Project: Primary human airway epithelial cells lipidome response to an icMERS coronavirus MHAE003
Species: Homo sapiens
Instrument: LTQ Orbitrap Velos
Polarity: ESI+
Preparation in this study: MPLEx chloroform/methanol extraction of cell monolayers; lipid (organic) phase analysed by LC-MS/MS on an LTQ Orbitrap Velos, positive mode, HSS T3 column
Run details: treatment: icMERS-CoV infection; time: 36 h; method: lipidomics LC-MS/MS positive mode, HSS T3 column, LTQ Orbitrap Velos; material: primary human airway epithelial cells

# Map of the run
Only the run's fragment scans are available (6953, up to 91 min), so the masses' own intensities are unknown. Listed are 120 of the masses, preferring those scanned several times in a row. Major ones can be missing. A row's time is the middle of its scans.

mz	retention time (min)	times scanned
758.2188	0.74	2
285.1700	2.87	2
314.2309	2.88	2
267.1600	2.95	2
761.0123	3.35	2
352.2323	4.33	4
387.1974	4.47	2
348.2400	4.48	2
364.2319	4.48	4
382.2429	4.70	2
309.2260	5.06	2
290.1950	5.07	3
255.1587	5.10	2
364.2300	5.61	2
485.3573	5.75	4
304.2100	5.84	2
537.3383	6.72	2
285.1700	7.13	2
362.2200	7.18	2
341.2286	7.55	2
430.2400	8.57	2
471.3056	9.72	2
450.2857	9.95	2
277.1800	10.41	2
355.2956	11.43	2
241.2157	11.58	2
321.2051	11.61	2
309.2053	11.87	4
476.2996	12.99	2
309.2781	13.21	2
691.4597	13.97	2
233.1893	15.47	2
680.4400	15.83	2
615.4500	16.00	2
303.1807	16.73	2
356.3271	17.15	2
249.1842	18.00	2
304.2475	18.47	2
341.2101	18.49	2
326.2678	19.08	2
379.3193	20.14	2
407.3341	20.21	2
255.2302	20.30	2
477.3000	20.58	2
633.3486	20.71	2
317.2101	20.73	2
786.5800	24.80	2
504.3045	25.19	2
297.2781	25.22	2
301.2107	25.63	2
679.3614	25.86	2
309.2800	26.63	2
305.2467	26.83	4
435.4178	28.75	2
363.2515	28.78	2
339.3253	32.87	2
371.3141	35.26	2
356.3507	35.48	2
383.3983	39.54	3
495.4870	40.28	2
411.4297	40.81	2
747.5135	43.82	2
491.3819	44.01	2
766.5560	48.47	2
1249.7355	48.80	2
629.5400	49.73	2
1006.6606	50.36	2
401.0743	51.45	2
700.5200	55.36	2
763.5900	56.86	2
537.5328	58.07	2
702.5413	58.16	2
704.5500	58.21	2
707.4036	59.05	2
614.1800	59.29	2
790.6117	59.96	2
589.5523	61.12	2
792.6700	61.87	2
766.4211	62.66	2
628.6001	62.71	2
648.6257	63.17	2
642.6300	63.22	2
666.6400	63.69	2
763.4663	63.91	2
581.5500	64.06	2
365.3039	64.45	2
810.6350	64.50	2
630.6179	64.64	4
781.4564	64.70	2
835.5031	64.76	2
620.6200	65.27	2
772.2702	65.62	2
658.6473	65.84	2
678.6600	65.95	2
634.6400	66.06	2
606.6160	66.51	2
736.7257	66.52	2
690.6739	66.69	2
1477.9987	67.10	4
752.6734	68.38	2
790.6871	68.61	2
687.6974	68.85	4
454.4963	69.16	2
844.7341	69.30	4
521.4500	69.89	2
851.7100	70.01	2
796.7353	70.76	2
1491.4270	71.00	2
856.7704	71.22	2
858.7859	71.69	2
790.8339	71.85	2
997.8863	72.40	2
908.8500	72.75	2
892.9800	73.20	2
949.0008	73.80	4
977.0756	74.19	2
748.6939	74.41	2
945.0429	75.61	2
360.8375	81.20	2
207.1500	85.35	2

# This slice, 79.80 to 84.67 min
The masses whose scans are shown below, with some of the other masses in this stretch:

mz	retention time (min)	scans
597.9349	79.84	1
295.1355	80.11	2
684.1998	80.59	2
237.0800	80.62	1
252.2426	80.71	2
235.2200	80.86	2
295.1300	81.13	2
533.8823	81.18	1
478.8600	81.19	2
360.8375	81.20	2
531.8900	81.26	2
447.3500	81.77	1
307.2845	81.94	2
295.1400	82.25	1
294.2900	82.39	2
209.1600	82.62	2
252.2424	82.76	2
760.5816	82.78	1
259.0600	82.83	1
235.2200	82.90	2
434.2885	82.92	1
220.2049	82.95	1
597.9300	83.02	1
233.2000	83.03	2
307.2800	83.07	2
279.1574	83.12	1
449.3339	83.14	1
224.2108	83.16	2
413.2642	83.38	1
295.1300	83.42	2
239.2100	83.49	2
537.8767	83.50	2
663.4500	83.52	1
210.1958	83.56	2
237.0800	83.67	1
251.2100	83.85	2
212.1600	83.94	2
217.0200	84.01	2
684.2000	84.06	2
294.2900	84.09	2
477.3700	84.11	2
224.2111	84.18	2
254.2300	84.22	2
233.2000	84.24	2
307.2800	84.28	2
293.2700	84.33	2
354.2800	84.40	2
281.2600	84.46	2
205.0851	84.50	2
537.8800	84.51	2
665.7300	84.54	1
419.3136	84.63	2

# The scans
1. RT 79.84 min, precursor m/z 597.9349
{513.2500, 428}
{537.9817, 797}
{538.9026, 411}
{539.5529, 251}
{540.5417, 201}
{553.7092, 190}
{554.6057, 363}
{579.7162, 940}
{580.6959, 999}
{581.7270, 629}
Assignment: Reads as inorganic or metal-containing ion. Estimated probability 0.65.

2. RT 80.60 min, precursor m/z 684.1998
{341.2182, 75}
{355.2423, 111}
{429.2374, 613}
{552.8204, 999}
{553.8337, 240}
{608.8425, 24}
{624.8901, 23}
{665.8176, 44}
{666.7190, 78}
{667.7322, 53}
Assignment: Reads as siloxane background ion. A better scan would help confirm this. Estimated probability 0.93.

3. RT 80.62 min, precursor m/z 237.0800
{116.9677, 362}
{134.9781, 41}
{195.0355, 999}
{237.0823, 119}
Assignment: Reads as inorganic or metal-containing ion. Estimated probability 0.93.

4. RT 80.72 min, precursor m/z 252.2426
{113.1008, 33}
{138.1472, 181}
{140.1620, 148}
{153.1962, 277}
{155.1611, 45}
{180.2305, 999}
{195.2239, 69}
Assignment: Composition C15H30N3+; not identified further. A better scan would help confirm this. Some main peaks are unassigned, so the spectrum may be mixed.

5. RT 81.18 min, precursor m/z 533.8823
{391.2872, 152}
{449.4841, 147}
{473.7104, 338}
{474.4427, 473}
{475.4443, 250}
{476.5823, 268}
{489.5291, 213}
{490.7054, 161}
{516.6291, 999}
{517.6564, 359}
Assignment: Reads as inorganic or metal-containing ion. A better scan would help confirm this. Estimated probability 0.78.

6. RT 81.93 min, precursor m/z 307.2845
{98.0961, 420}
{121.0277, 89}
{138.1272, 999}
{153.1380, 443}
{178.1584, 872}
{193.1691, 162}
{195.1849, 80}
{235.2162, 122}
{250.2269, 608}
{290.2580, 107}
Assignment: Ion C18H35N4+, likely [M+H]+ of C18H34N4; structure open. Estimated probability 0.98.
Possible structures for C18H34N4 [M+H]+ (probability): 0.22 CC1(C)CC(=NN=C2CC(C)(C)NC(C)(C)C2)CC(C)(C)N1; 0.09 CCC1CC(=NN=C2CC(C)(C)NC(C)(C)C2)CC(C)(C)N1; 0.69 not listed
Annotated peaks: 98.0961 C6H12N+; 138.1272 C9H16N+; 153.1380 C9H17N2+; 178.1584 C12H20N+; 193.1691 C12H21N2+; 195.1849 C12H23N2+; 235.2162 C15H27N2+ (C3H8N2 lost); 250.2269 C15H28N3+ (C3H7N lost); 290.2580 C18H32N3+ (NH3 lost)

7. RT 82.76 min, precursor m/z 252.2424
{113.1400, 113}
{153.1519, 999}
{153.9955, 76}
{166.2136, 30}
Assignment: Composition C15H30N3+; not identified further. A better scan would help confirm this.

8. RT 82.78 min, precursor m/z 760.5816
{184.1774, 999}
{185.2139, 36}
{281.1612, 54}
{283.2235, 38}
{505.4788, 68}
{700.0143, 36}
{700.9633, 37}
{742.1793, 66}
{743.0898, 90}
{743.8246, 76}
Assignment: Composition C42H83NO8P+; not identified further. Some main peaks are unassigned, so the spectrum may be mixed.

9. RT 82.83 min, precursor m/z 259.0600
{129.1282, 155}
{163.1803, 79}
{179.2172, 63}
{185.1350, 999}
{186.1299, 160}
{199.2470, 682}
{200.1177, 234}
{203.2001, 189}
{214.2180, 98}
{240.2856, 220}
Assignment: Best ion formula, uncertain: C14H11O5+. A better scan would help confirm this. Some main peaks are unassigned, so the spectrum may be mixed.

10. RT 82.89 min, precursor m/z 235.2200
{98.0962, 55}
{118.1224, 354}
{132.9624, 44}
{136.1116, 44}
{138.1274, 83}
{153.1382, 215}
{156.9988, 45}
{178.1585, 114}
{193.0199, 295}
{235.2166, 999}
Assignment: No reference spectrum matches. No formula scored well.

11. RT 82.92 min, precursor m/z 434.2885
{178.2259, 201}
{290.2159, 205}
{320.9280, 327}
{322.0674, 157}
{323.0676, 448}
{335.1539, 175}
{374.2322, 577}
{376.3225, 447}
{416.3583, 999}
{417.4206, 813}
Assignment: Best ion formula, uncertain: C25H40NO5+. Some main peaks are unassigned, so the spectrum may be mixed.

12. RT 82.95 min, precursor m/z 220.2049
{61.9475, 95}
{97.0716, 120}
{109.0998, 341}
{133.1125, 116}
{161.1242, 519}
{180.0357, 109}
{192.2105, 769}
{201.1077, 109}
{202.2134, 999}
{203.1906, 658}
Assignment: Best ion formula, uncertain: C15H26N+. A better scan would help confirm this. Some main peaks are unassigned, so the spectrum may be mixed.

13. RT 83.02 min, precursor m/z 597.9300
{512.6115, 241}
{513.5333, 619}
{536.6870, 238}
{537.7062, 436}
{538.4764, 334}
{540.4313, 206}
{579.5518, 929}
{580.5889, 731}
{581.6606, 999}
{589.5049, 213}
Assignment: Reads as inorganic or metal-containing ion. Estimated probability 0.65.

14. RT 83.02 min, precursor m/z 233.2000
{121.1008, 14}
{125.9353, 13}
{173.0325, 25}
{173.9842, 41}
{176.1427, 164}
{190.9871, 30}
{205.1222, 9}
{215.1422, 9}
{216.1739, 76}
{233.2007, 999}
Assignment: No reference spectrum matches. Tentative formulas, best first: C15H25N2+ 0.90. Top candidate: [M+H]+ of C15H24N2. Assuming C15H25N2+: assigned ions: 216.1739 C15H22N+, 176.1427 C12H18N+, 121.1008 C9H13+. Losses from the precursor: NH3 to 216.1739.

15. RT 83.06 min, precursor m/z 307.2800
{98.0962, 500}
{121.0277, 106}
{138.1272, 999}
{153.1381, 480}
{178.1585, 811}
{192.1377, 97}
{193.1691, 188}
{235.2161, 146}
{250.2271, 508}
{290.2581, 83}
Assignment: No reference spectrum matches. No formula scored well. Fragments with one fitting formula: 98.0962 C6H12N+.

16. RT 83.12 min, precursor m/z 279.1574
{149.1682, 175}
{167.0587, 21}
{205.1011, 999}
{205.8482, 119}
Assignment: Best ion formula, uncertain: C16H23O4+.

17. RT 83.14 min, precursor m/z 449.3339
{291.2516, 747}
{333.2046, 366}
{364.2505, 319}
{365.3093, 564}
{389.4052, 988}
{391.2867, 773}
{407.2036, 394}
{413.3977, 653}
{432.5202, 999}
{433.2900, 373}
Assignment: Best ion formula, uncertain: C26H45N2O4+. A better scan would help confirm this.

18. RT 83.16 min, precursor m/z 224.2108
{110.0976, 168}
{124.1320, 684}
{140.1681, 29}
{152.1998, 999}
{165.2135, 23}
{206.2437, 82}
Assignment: Composition C13H26N3+; not identified further. A better scan would help confirm this. Some main peaks are unassigned, so the spectrum may be mixed.

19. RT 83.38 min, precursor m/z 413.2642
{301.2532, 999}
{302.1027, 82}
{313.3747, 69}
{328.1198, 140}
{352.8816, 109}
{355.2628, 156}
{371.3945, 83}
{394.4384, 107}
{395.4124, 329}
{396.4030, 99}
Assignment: Best ion formula, uncertain: C24H38NaO4+. Estimated probability 0.68.
Possible structures for C24H38O4 [M+Na]+ (probability): 0.26 3a,7k-chenodeoxy-cholic-acid, CC(CCC(=O)O)C1CCC2C3C(=O)CC4CC(O)CCC4(C)C3CCC12C; 0.07 12-Ketolithocholic acid, CC(CCC(=O)O)C1CCC2C3CCC4CC(O)CCC4(C)C3CC(=O)C12C; 0.04 12alpha-hydroxy-3-oxo-5beta-cholan-24-oate, CC(CCC(=O)O)C1CCC2C3CCC4CC(=O)CCC4(C)C3CC(O)C12C; 0.63 not listed
Annotated peaks: 301.2532 C21H33O+; 355.2628 C24H35O2+

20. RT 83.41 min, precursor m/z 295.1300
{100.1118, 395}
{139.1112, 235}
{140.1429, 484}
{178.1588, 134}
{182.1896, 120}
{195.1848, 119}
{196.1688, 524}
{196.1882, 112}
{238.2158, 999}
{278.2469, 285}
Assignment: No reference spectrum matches. No formula scored well. Fragments with one fitting formula: 140.1429 C9H18N+, 100.1118 C6H14N+.

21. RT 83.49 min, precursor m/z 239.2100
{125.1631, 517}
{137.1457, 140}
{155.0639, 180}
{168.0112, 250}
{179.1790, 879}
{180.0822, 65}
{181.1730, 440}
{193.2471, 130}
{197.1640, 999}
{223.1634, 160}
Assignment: Composition C14H27N2O+; not identified further. A better scan would help confirm this. Estimated probability 0.93.
Annotated peaks: 179.1790 C13H23+ (CH4N2O lost); 197.1640 C11H21N2O+ (C3H6 lost)

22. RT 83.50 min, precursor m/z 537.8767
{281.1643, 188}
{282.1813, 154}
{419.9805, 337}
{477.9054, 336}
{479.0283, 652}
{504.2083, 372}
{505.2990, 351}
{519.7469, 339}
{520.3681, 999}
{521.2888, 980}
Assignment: Reads as inorganic or metal-containing ion. A better scan would help confirm this. Estimated probability 0.78.

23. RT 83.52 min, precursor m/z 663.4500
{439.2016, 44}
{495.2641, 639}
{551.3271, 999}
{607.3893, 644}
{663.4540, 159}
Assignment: Likely Tris(2,4-di-tert-butylphenyl)phosphate, CC(C)(C)c1ccc(OP(=O)(Oc2ccc(C(C)(C)C)cc2C(C)(C)C)Oc2ccc(C(C)(C)C)cc2C(C)(C)C)c(C(C)(C)C)c1 (C42H63O4P, [M+H]+). Estimated probability 0.80. Class: Organic phosphoric acids and derivatives.
Possible structures for C42H63O4P [M+H]+ (probability): 0.80 Tris(2,4-di-tert-butylphenyl)phosphate, CC(C)(C)c1ccc(OP(=O)(Oc2ccc(C(C)(C)C)cc2C(C)(C)C)Oc2ccc(C(C)(C)C)cc2C(C)(C)C)c(C(C)(C)C)c1; 0.04 tris(3,5-ditert-butylphenyl) phosphate, CC(C)(C)c1cc(OP(=O)(Oc2cc(C(C)(C)C)cc(C(C)(C)C)c2)Oc2cc(C(C)(C)C)cc(C(C)(C)C)c2)cc(C(C)(C)C)c1; 0.16 not listed
Annotated peaks: 439.2016 C26H32O4P+; 495.2641 C30H40O4P+; 551.3271 C34H48O4P+; 607.3893 C38H56O4P+ (C4H8 lost); 663.4540 precursor

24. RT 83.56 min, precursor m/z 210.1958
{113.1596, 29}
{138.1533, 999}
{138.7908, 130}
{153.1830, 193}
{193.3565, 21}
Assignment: Composition C12H24N3+; not identified further. A better scan would help confirm this. Some main peaks are unassigned, so the spectrum may be mixed.

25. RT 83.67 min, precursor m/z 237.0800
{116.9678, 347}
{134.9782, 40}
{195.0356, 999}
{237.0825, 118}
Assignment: Reads as inorganic or metal-containing ion. Estimated probability 0.93.

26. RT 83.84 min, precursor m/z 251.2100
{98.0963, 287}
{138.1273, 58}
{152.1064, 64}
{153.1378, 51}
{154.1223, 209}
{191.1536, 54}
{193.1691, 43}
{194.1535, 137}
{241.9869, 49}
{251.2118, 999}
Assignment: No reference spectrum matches. Tentative formulas, best first: C15H27N2O+ 0.90. Top candidate: [M+H]+ of C15H26N2O. Assuming C15H27N2O+: fragment formulas: 194.1535 C12H20NO+, 193.1691 C12H21N2+, 191.1536 C12H19N2+, 154.1223 C9H16NO+, 153.1378 C9H17N2+, 152.1064 C9H14NO+, 138.1273 C9H16N+, 98.0963 C6H12N+.

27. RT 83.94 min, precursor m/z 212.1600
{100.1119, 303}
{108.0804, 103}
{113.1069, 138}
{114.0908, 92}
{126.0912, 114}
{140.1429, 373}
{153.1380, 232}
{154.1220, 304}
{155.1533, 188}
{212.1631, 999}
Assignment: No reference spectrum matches. No formula scored well. Fragments with one fitting formula: 100.1119 C6H14N+.

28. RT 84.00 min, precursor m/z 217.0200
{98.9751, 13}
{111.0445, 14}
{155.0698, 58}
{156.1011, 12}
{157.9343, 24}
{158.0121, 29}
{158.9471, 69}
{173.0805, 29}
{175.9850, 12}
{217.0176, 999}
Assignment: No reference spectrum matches. No formula scored well.

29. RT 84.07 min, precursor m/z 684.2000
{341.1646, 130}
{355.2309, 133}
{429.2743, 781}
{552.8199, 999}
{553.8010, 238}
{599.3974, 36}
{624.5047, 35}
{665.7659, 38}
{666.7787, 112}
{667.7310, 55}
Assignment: Reads as siloxane background ion. A better scan would help confirm this. Estimated probability 0.93.

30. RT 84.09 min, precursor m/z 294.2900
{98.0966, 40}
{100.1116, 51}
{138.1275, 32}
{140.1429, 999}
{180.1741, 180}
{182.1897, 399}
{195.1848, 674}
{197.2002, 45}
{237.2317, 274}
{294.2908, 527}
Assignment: Ion C18H36N3+, likely [M+H]+ of C18H35N3; structure open. Estimated probability 0.87.
Annotated peaks: 100.1116 C6H14N+; 140.1429 C9H18N+; 180.1741 C12H22N+; 182.1897 C12H24N+; 195.1848 C12H23N2+ (C6H13N lost); 197.2002 C12H25N2+ (C6H11N lost); 237.2317 C15H29N2+ (C3H7N lost); 294.2908 precursor

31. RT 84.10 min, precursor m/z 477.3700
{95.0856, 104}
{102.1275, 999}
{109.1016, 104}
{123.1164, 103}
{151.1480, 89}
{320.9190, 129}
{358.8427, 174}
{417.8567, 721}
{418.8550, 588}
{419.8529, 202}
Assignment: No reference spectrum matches. No formula scored well. Fragments with one fitting formula: 151.1480 C11H19+, 123.1164 C9H15+, 109.1016 C8H13+, 102.1275 C6H16N+, 95.0856 C7H11+.

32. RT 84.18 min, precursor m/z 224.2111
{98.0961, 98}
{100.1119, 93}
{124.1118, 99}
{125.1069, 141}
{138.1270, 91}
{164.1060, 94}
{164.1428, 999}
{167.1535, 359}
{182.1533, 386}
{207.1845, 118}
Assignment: Ion C13H26N3+, likely [M+H]+ of C13H25N3; structure open. Estimated probability 0.87.
Possible structures for C13H25N3 [M+H]+ (probability): 0.11 CC(C)C1N2CC3(C)CN1CC(C)(C2)C3N; 0.89 not listed
Annotated peaks: 98.0961 C6H12N+; 100.1119 C6H14N+; 124.1118 C8H14N+; 125.1069 C7H13N2+ (C6H13N lost); 138.1270 C9H16N+ (C4H10N2 lost); 164.1428 C11H18N+ (C2H8N2 lost); 167.1535 C10H19N2+ (C3H7N lost); 207.1845 C13H23N2+ (NH3 lost)

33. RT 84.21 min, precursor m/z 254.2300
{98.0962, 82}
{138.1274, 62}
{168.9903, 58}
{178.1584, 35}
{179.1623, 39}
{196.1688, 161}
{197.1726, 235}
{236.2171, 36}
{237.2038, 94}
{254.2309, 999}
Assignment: Best ion formula, uncertain: C15H29N2O+. What was isolated is the M+1 isotope of that ion.

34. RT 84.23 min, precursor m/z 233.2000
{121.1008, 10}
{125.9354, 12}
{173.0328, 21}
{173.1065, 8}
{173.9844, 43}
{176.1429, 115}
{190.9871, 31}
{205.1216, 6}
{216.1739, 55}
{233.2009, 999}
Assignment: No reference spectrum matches. No formula scored well. Losses from the precursor: NH3 to 216.1739. Fragments with one fitting formula: 121.1008 C9H13+.

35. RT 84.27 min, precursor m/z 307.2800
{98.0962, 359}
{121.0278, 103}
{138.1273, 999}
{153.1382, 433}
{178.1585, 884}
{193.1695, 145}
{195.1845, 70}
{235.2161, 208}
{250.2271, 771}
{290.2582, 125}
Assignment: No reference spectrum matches. No formula scored well. Fragments with one fitting formula: 98.0962 C6H12N+.

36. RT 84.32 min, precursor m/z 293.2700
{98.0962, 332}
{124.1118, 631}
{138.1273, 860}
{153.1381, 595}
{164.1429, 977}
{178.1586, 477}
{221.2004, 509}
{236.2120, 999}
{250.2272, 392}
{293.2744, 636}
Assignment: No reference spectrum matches. Tentative formulas, best first: C17H33N4+ 0.65. Top candidate: [M+H]+ of C17H32N4. Assuming C17H33N4+: assigned product ions: 250.2272 C15H28N3+, 236.2120 C14H26N3+, 221.2004 C14H25N2+, 178.1586 C12H20N+, 164.1429 C11H18N+, 153.1381 C9H17N2+, 138.1273 C9H16N+, 124.1118 C8H14N+, 98.0962 C6H12N+.

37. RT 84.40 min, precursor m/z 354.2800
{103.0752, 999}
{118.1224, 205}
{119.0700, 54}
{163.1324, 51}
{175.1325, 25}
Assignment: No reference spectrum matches. No formula scored well. Fragments with one fitting formula: 163.1324 C8H19O3+, 119.0700 C5H11O3+, 118.1224 C6H16NO+, 103.0752 C5H11O2+.

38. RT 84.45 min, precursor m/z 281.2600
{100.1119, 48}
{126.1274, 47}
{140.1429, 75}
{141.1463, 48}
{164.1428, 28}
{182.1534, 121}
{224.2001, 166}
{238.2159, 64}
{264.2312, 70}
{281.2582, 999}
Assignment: Ion C17H33N2O+, likely [M+H]+ of C17H32N2O; structure open. Estimated probability 0.73.
Annotated peaks: 100.1119 C6H14N+; 126.1274 C8H16N+; 140.1429 C9H18N+; 164.1428 C11H18N+; 182.1534 C11H20NO+ (C6H13N lost); 224.2001 C14H26NO+ (C3H7N lost); 238.2159 C15H28NO+ (C2H5N lost); 264.2312 C17H30NO+ (NH3 lost); 281.2582 precursor

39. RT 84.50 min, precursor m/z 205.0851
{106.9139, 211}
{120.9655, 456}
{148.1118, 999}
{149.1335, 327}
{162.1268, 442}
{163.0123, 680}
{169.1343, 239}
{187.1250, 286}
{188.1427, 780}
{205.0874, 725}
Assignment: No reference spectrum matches. No formula scored well.

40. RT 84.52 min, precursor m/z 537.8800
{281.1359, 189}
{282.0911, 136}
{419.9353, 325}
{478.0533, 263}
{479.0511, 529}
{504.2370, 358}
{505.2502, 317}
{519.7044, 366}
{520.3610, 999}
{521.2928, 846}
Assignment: Reads as inorganic or metal-containing ion. A better scan would help confirm this. Estimated probability 0.77.

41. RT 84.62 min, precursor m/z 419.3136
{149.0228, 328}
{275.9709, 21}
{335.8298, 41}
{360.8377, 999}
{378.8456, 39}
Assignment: Ion C26H43O4+, likely [M+H]+ of C26H42O4; structure open. Some main peaks are unassigned, so the spectrum may be mixed.

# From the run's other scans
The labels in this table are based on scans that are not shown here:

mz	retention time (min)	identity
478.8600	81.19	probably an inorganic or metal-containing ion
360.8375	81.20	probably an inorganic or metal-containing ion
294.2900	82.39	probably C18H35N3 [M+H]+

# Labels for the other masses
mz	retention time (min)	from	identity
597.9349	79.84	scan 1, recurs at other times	probably an inorganic or metal-containing ion (perhaps background, or a peak's tail)
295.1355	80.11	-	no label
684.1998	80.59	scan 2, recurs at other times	probably a siloxane background ion (perhaps background, or a peak's tail)
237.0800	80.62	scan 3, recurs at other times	probably an inorganic or metal-containing ion (perhaps background, or a peak's tail)
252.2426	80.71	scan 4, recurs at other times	probably C15H30N3+ (the spectrum may be mixed) (perhaps background, or a peak's tail)
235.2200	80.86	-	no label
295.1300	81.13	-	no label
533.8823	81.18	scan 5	probably an inorganic or metal-containing ion
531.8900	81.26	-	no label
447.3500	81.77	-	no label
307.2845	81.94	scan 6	probably C18H34N4 [M+H]+
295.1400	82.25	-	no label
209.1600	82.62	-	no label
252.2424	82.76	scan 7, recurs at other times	probably C15H30N3+ (perhaps background, or a peak's tail)
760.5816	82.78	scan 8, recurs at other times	probably C42H83NO8P+ (the spectrum may be mixed) (perhaps background, or a peak's tail)
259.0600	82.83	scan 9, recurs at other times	tentatively C14H11O5+ (the spectrum may be mixed) (perhaps background, or a peak's tail)
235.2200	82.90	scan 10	no label
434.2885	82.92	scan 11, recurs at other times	tentatively C25H40NO5+ (the spectrum may be mixed) (perhaps background, or a peak's tail)
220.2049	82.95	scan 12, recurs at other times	tentatively C15H26N+ (the spectrum may be mixed) (perhaps background, or a peak's tail)
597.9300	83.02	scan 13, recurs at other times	probably an inorganic or metal-containing ion (perhaps background, or a peak's tail)
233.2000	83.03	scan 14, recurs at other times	no label (perhaps background, or a peak's tail)
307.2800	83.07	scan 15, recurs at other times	no label (perhaps background, or a peak's tail)
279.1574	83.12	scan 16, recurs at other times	tentatively C16H23O4+ (perhaps background, or a peak's tail)
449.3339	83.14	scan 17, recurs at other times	tentatively C26H45N2O4+ (perhaps background, or a peak's tail)
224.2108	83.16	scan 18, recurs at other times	probably C13H26N3+ (the spectrum may be mixed) (perhaps background, or a peak's tail)
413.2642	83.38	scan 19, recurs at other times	tentatively C24H38NaO4+ (perhaps background, or a peak's tail)
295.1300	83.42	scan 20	no label
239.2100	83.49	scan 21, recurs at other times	probably C14H27N2O+ (perhaps background, or a peak's tail)
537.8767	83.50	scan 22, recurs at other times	probably an inorganic or metal-containing ion (perhaps background, or a peak's tail)
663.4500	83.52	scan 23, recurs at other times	likely Tris(2,4-di-tert-butylphenyl)phosphate, C42H63O4P [M+H]+, usually a lab contaminant (perhaps background, or a peak's tail)
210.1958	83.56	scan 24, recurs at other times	probably C12H24N3+ (the spectrum may be mixed) (perhaps background, or a peak's tail)
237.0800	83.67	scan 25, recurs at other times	probably an inorganic or metal-containing ion (perhaps background, or a peak's tail)
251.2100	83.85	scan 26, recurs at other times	no label (perhaps background, or a peak's tail)
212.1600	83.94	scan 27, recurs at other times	no label (perhaps background, or a peak's tail)
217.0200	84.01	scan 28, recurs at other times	no label (perhaps background, or a peak's tail)
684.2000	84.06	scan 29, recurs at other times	probably a siloxane background ion (perhaps background, or a peak's tail)
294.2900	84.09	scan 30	probably C18H35N3 [M+H]+
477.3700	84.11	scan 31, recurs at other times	no label (perhaps background, or a peak's tail)
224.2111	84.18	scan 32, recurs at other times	probably C13H25N3 [M+H]+ (perhaps background, or a peak's tail)
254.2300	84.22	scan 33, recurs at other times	perhaps an isotope peak of C15H29N2O+ (perhaps background, or a peak's tail)
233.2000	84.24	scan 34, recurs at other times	no label (perhaps background, or a peak's tail)
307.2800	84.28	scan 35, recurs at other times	no label (perhaps background, or a peak's tail)
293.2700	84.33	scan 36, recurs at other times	no label (perhaps background, or a peak's tail)
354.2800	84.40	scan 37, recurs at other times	no label (perhaps background, or a peak's tail)
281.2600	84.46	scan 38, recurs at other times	probably C17H32N2O [M+H]+ (perhaps background, or a peak's tail)
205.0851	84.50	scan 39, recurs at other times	no label (perhaps background, or a peak's tail)
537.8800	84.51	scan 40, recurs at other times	probably an inorganic or metal-containing ion (perhaps background, or a peak's tail)
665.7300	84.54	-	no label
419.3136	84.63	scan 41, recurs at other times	probably C26H42O4 [M+H]+ (the spectrum may be mixed) (perhaps background, or a peak's tail)